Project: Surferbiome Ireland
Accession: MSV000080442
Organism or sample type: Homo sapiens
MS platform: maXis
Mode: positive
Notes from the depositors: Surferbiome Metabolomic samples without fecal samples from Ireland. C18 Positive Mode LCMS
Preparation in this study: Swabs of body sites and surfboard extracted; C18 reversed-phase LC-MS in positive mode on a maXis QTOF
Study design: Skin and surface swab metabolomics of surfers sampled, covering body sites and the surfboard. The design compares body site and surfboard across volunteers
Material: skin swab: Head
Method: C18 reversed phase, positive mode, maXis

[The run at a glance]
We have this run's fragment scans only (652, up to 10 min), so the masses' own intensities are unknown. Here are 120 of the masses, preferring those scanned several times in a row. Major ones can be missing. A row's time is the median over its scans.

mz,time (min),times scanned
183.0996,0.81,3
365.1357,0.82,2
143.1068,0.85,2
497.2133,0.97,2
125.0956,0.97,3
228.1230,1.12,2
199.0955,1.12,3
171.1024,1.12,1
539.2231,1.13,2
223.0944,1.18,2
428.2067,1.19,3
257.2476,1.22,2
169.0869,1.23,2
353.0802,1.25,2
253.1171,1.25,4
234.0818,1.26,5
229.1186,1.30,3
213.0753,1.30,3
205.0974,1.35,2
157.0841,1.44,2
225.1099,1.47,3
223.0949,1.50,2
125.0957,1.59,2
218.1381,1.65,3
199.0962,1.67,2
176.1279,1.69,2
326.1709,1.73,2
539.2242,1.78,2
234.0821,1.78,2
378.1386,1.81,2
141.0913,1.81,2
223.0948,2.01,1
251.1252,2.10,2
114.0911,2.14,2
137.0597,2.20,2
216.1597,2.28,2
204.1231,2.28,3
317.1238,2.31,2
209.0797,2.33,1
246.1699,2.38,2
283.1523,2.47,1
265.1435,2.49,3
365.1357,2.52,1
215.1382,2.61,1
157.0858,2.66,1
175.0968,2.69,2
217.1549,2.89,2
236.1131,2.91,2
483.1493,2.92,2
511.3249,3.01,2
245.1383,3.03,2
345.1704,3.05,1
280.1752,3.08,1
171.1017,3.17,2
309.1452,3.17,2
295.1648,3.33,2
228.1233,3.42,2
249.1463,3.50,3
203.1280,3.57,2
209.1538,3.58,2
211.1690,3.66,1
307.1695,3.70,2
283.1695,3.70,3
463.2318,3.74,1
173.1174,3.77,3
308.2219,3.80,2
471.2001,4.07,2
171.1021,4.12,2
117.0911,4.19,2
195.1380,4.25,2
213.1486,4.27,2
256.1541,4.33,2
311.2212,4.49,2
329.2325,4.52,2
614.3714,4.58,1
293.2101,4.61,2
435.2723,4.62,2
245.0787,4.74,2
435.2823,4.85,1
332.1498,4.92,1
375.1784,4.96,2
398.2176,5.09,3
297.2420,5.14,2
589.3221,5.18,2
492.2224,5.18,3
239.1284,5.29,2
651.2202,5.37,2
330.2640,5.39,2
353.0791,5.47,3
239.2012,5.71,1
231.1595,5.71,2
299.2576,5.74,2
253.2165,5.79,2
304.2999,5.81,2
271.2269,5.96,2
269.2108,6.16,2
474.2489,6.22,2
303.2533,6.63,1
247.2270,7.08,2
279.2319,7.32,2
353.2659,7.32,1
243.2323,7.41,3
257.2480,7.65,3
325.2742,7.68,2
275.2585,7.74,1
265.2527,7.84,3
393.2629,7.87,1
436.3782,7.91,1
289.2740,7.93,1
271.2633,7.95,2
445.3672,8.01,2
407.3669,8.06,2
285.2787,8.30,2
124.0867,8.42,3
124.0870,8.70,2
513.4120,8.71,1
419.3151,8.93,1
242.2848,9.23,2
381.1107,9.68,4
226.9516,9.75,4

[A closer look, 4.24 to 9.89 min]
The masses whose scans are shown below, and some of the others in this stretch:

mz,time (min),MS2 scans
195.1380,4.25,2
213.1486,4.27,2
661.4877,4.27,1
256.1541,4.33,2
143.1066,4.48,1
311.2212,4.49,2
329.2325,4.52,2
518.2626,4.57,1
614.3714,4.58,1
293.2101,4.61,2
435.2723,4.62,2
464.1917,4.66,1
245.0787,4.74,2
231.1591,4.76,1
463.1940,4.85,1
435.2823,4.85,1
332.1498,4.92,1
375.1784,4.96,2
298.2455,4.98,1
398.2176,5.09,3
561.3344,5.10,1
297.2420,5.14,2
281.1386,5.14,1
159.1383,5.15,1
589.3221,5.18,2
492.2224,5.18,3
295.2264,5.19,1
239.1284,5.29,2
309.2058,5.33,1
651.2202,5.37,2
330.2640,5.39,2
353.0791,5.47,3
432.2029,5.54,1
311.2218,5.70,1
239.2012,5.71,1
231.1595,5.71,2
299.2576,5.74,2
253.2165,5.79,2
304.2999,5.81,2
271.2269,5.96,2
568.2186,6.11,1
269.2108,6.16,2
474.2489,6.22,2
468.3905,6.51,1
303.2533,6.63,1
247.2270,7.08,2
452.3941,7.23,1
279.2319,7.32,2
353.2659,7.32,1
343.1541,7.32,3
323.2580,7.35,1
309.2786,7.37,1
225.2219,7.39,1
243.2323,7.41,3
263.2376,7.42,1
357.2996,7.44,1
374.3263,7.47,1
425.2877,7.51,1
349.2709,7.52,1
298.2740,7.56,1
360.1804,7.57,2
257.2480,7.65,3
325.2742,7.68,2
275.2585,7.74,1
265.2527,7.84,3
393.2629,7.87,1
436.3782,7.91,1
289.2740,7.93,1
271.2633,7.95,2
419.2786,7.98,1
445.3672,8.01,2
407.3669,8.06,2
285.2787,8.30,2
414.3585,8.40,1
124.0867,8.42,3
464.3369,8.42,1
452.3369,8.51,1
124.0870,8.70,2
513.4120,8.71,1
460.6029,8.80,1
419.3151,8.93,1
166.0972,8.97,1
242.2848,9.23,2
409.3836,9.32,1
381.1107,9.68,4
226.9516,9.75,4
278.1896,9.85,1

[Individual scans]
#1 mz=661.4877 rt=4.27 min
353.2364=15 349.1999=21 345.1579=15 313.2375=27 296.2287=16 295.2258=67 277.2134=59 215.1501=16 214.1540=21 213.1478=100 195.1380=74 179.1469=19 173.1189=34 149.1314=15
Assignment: Best ion formula, uncertain: C36H69O10+. This ion alone may not settle the call.

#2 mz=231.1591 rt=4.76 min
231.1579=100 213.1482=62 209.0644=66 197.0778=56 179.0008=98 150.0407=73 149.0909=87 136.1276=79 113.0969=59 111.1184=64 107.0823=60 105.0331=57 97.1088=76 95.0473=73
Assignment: Best ion formula, uncertain: C12H23O4+. This spectrum alone may not be enough to confirm it. Some main peaks are unassigned, so the spectrum may be mixed.

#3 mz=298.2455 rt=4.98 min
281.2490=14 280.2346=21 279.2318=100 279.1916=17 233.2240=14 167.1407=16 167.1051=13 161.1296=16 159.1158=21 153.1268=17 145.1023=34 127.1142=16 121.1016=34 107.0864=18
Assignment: Unknown.

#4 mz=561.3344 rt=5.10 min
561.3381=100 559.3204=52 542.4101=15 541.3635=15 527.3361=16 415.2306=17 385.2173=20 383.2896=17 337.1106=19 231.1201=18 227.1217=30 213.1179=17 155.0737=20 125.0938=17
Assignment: No confident match or formula.

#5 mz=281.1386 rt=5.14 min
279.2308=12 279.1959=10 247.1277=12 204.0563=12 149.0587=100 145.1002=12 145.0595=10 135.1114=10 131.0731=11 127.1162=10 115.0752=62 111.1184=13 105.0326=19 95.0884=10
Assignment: C15H21O5+; most likely C15H20O5 as [M+H]+. No structure assigned.

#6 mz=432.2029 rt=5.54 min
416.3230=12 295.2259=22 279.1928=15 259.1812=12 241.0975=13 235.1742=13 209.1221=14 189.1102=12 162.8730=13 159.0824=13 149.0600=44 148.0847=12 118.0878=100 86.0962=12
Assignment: By mass alone: 86.0962 C5H12N+.

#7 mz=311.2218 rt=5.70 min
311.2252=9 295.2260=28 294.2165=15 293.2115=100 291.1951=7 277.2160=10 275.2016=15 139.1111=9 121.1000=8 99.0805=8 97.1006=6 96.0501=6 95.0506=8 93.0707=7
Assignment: Ion formula C18H31O4+; adduct and structure open.
Peak formulas, by exact mass:
311.2252: precursor
293.2115: C18H29O3+
275.2016: C18H27O2+
139.1111: C9H15O+
99.0805: C6H11O+
97.1006: C7H13+
93.0707: C7H9+

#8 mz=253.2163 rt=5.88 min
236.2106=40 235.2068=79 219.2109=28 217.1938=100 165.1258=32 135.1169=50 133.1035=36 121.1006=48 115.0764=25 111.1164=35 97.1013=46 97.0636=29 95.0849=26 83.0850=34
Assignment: Ion formula C16H29O2+; adduct and structure open.
Peak formulas, by exact mass:
235.2068: C16H27O+
217.1938: C16H25+
135.1169: C10H15+
121.1006: C9H13+
111.1164: C8H15+
97.1013: C7H13+
95.0849: C7H11+
83.0850: C6H11+

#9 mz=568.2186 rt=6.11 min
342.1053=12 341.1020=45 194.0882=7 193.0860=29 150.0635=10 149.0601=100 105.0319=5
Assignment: C30H34NO10+; most likely C30H30O10 as [M+NH4]+. No structure assigned. Likely class: Benzene and substituted derivatives.
Ranked candidates for C30H30O10 [M+NH4]+:
O=C(OCCOCCOC(=O)c1ccccc1C(=O)OCCOCCOC(=O)c1ccccc1)c1ccccc1 (in silico) (15%)
O=C(OCCOCCOC(=O)c1ccc(C(=O)OCCOCCOC(=O)c2ccccc2)cc1)c1ccccc1 (in silico) (6%)
other (79%)
Peak formulas, by exact mass:
341.1020: C19H17O6+
193.0860: C11H13O3+
149.0601: C9H9O2+

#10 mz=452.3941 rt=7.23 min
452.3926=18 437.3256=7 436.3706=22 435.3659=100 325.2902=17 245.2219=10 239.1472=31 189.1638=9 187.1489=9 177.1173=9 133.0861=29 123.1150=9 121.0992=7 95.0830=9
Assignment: Best ion formula, uncertain: C24H54NO6+. This scan alone may not settle the call.
Ranked candidates for C24H50O6 [M+NH4]+:
CCCCCCCCCCCCCCOCCOCCOCCOCCOCCO (24%)
other (76%)
Peak formulas, by exact mass:
452.3926: precursor
435.3659: C24H51O6+
189.1638: C14H21+
187.1489: C14H19+

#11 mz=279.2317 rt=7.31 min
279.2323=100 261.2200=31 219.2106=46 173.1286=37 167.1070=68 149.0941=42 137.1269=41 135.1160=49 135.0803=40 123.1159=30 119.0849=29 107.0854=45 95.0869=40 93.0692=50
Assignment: Ion formula C18H31O2+; adduct and structure open.

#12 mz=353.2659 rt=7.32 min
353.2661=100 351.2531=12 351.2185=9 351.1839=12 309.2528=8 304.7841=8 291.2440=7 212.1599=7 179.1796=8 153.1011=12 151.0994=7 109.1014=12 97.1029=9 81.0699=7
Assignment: Best ion formula, uncertain: C19H38NaO4+. This ion alone may not settle the call.

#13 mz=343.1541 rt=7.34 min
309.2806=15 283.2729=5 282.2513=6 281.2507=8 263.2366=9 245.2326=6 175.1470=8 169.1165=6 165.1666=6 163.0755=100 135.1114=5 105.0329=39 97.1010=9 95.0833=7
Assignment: [M+H]+ of C20H22O5; probably Di(propylene glycol) dibenzoate, CC(COCC(C)OC(=O)c1ccccc1)OC(=O)c1ccccc1 or a near isomer.
Ranked candidates for C20H22O5 [M+H]+:
Di(propylene glycol) dibenzoate, CC(COCC(C)OC(=O)c1ccccc1)OC(=O)c1ccccc1 (43%)
2-(2-benzoyloxypropoxy)propyl benzoate, CC(COC(=O)c1ccccc1)OCC(C)OC(=O)c1ccccc1 (8%)
3-(3-benzoyloxypropoxy)propyl benzoate, O=C(OCCCOCCCOC(=O)c1ccccc1)c1ccccc1 (7%)
other (42%)
Peak formulas, by exact mass:
175.1470: C13H19+
163.0755: C10H11O2+
105.0329: C7H5O+
97.1010: C7H13+

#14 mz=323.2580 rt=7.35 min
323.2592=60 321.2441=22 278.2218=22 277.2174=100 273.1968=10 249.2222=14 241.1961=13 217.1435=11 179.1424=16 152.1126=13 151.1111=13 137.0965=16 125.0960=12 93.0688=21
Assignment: C20H35O3+; most likely C20H34O3 as [M+H]+. No structure assigned.
Peak formulas, by exact mass:
323.2592: precursor
277.2174: C18H29O2+
249.2222: C17H29O+
241.1961: C18H25+
179.1424: C12H19O+
151.1111: C10H15O+
137.0965: C9H13O+
125.0960: C8H13O+

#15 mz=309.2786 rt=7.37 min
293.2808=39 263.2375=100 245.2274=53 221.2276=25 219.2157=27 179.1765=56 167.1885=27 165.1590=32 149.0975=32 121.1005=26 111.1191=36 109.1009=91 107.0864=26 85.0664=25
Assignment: Ion formula C20H37O2+; adduct and structure open. Some main peaks are unassigned, so the spectrum may be mixed.

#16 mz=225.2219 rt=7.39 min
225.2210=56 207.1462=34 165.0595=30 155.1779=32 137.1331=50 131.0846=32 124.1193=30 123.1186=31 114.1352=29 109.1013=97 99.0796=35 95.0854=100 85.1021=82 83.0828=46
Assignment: Ion formula C15H29O+; adduct and structure open.

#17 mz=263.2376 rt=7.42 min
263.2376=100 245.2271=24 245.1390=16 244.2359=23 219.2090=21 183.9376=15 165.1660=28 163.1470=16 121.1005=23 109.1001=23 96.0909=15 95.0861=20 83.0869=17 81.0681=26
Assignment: Best ion formula, uncertain: C18H31O+. Some main peaks are unassigned, so the spectrum may be mixed.

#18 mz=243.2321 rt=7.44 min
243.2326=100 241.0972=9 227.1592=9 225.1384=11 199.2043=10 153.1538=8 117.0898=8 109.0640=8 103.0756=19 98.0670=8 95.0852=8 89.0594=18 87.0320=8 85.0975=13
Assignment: Ion formula C15H31O2+; adduct and structure open.

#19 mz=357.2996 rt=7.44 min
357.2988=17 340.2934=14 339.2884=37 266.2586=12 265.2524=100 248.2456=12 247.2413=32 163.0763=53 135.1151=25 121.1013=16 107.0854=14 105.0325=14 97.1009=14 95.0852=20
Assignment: Level 3: C21H40O4 | [M+H]+ | MG 18:1 or isomer. Double-bond position and branching are not determined.
Peak formulas, by exact mass:
357.2988: precursor
339.2884: C21H39O3+
265.2524: C18H33O+
247.2413: C18H31+
121.1013: C9H13+
107.0854: C8H11+
97.1009: C7H13+
95.0852: C7H11+

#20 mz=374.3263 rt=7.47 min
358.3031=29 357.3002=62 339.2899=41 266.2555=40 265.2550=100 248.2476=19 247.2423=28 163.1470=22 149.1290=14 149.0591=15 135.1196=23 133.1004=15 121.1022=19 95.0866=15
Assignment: Elutes with scan 19, and the two masses fit one molecule, C21H40O4, as [M+H]+ there and [M+NH4]+ here. The ion is then C21H44NO4+.

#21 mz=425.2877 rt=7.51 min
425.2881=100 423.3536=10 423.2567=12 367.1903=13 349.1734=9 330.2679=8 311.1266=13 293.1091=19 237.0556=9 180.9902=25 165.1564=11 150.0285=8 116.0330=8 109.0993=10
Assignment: Best ion formula, uncertain: C22H42NaO6+.

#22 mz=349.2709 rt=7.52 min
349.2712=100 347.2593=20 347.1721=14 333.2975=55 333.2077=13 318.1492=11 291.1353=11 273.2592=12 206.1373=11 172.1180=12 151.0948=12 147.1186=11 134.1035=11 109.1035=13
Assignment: No annotation.

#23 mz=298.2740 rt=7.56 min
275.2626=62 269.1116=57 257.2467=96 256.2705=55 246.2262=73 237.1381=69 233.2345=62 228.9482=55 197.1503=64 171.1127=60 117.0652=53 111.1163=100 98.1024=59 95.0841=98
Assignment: Ion formula C18H36NO2+; adduct and structure open. Some main peaks are unassigned, so the spectrum may be mixed.

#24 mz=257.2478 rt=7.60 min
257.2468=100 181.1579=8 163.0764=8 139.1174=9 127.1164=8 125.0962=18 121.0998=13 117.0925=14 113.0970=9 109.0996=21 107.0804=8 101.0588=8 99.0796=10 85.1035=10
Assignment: By mass alone: 113.0970 C7H13O+.

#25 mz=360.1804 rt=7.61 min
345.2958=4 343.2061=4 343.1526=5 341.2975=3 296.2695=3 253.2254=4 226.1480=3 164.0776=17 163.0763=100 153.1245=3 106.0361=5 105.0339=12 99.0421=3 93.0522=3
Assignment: Ion formula C20H26NO5+; adduct and structure open. This scan alone may not settle the call.
Peak formulas, by exact mass:
343.1526: C20H23O5+
163.0763: C10H11O2+
105.0339: C7H5O+

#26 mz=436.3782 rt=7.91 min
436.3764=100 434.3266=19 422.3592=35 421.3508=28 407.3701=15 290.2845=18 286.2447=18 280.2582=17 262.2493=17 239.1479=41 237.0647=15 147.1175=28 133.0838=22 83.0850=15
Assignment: By mass alone: 147.1175 C11H15+, 83.0850 C6H11+.

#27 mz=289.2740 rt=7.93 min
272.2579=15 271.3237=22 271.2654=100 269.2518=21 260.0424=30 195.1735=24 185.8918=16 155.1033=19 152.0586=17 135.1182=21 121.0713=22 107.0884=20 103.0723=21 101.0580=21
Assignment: Best ion formula, uncertain: C17H37O3+. This ion alone may not settle the call. Some main peaks are unassigned, so the spectrum may be mixed.

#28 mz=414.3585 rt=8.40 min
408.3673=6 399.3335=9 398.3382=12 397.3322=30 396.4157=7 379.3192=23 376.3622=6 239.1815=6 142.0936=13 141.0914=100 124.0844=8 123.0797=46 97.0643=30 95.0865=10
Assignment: Ion formula C24H48NO4+; adduct and structure open.
Peak formulas, by exact mass:
397.3322: C24H45O4+
379.3192: C24H43O3+
141.0914: C8H13O2+
123.0797: C8H11O+
97.0643: C6H9O+
95.0865: C7H11+

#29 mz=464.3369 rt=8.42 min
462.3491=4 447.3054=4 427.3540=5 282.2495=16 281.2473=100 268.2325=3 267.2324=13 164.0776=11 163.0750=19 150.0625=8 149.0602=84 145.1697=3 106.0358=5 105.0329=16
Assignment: C27H46NO5+; most likely C27H42O5 as [M+NH4]+. No structure assigned.
Ranked candidates for C27H42O5 [M+NH4]+:
CCCCCCC=CCCCCCCCC(=O)OCCOCCOC(=O)c1ccccc1 (in silico) (22%)
other (78%)
Peak formulas, by exact mass:
281.2473: C18H33O2+
267.2324: C17H31O2+
163.0750: C10H11O2+
149.0602: C9H9O2+
105.0329: C7H5O+

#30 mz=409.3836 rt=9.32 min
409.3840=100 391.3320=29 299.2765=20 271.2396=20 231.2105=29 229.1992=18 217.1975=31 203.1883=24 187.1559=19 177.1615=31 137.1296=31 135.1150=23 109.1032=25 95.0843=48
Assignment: Best ion formula, uncertain: C30H49+. Some main peaks are unassigned, so the spectrum may be mixed.

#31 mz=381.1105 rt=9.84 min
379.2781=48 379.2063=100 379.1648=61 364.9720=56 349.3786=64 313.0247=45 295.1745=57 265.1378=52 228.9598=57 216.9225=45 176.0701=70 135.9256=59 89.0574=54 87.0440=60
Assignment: By mass alone: 87.0440 C4H7O2+.

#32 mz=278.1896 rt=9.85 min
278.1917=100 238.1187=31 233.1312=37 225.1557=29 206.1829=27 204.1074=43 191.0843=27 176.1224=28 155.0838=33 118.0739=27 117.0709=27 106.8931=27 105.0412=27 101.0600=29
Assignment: Ion formula C20H24N+; adduct and structure open. This scan alone may not settle the call. Some main peaks are unassigned, so the spectrum may be mixed.

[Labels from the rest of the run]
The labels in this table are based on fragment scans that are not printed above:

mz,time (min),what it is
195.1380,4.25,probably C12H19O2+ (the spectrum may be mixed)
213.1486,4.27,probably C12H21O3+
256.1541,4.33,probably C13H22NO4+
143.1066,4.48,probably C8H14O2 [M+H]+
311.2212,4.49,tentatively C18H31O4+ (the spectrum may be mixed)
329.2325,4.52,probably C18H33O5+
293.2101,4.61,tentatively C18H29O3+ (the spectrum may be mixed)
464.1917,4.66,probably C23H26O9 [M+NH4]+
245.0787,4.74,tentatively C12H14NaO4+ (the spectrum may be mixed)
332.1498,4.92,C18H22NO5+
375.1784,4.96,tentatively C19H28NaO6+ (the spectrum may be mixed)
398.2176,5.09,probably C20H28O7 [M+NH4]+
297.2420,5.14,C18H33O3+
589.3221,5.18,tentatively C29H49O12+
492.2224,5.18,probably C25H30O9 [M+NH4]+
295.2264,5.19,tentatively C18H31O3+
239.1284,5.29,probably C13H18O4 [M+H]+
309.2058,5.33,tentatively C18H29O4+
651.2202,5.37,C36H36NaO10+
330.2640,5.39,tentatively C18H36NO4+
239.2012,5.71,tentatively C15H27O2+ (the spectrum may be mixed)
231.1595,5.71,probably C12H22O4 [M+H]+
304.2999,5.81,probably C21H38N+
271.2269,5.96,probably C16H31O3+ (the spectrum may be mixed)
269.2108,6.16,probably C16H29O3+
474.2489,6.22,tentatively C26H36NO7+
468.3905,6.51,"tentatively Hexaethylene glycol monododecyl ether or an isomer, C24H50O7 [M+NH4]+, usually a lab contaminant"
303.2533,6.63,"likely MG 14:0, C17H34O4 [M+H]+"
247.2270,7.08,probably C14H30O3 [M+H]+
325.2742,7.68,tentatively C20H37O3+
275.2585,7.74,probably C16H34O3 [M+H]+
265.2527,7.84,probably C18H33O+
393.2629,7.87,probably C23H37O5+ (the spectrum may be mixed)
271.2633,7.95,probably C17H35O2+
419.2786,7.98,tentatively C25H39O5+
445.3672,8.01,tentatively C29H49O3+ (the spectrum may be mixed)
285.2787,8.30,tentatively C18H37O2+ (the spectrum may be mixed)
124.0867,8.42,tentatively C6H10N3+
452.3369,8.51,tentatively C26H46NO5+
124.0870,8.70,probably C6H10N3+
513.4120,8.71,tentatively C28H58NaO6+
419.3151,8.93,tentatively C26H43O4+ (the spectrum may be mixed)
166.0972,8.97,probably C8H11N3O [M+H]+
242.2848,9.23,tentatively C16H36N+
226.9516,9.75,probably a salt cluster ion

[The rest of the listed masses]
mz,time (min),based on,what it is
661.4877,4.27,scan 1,tentatively C36H69O10+
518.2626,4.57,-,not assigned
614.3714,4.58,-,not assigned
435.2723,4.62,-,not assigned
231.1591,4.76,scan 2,tentatively C12H23O4+ (the spectrum may be mixed)
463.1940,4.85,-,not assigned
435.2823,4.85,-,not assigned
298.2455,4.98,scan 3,not assigned
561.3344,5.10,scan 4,not assigned
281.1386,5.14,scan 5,probably C15H20O5 [M+H]+
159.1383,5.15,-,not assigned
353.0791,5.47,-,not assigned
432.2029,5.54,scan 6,not assigned
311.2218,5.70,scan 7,C18H31O4+
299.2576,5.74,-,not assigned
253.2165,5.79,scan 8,C16H29O2+
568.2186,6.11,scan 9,probably C30H30O10 [M+NH4]+
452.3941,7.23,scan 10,tentatively C24H54NO6+
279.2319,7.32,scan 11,probably C18H31O2+
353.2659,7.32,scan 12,tentatively C19H38NaO4+
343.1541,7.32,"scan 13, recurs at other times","likely Di(propylene glycol) dibenzoate or an isomer, C20H22O5 [M+H]+, usually a lab contaminant (perhaps background, or a peak's tail)"
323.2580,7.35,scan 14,probably C20H34O3 [M+H]+
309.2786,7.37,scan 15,probably C20H37O2+ (the spectrum may be mixed)
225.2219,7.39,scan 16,probably C15H29O+
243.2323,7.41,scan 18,probably C15H31O2+
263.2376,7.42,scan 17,tentatively C18H31O+ (the spectrum may be mixed)
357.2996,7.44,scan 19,"tentatively MG 18:1 or an isomer, C21H40O4 [M+H]+"
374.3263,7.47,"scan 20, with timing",probably [M+NH4]+ of the molecule that gives 357.2996 (tentatively MG 18:1 or an isomer)
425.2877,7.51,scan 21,tentatively C22H42NaO6+
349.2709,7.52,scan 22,not assigned
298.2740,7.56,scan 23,probably C18H36NO2+ (the spectrum may be mixed)
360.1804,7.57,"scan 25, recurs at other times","probably C20H26NO5+ (perhaps background, or a peak's tail)"
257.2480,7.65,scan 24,not assigned
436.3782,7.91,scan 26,not assigned
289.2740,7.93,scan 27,tentatively C17H37O3+ (the spectrum may be mixed)
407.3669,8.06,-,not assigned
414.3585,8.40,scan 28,C24H48NO4+
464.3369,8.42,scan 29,probably C27H42O5 [M+NH4]+
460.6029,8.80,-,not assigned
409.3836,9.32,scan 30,tentatively C30H49+ (the spectrum may be mixed)
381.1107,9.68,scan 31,not assigned
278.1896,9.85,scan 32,probably C20H24N+ (the spectrum may be mixed)

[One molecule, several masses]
- At 7.44 min, 2 masses probably come from one molecule, tentatively MG 18:1 or an isomer (C21H40O4): 357.2996 [M+H]+ and 374.3263 [M+NH4]+.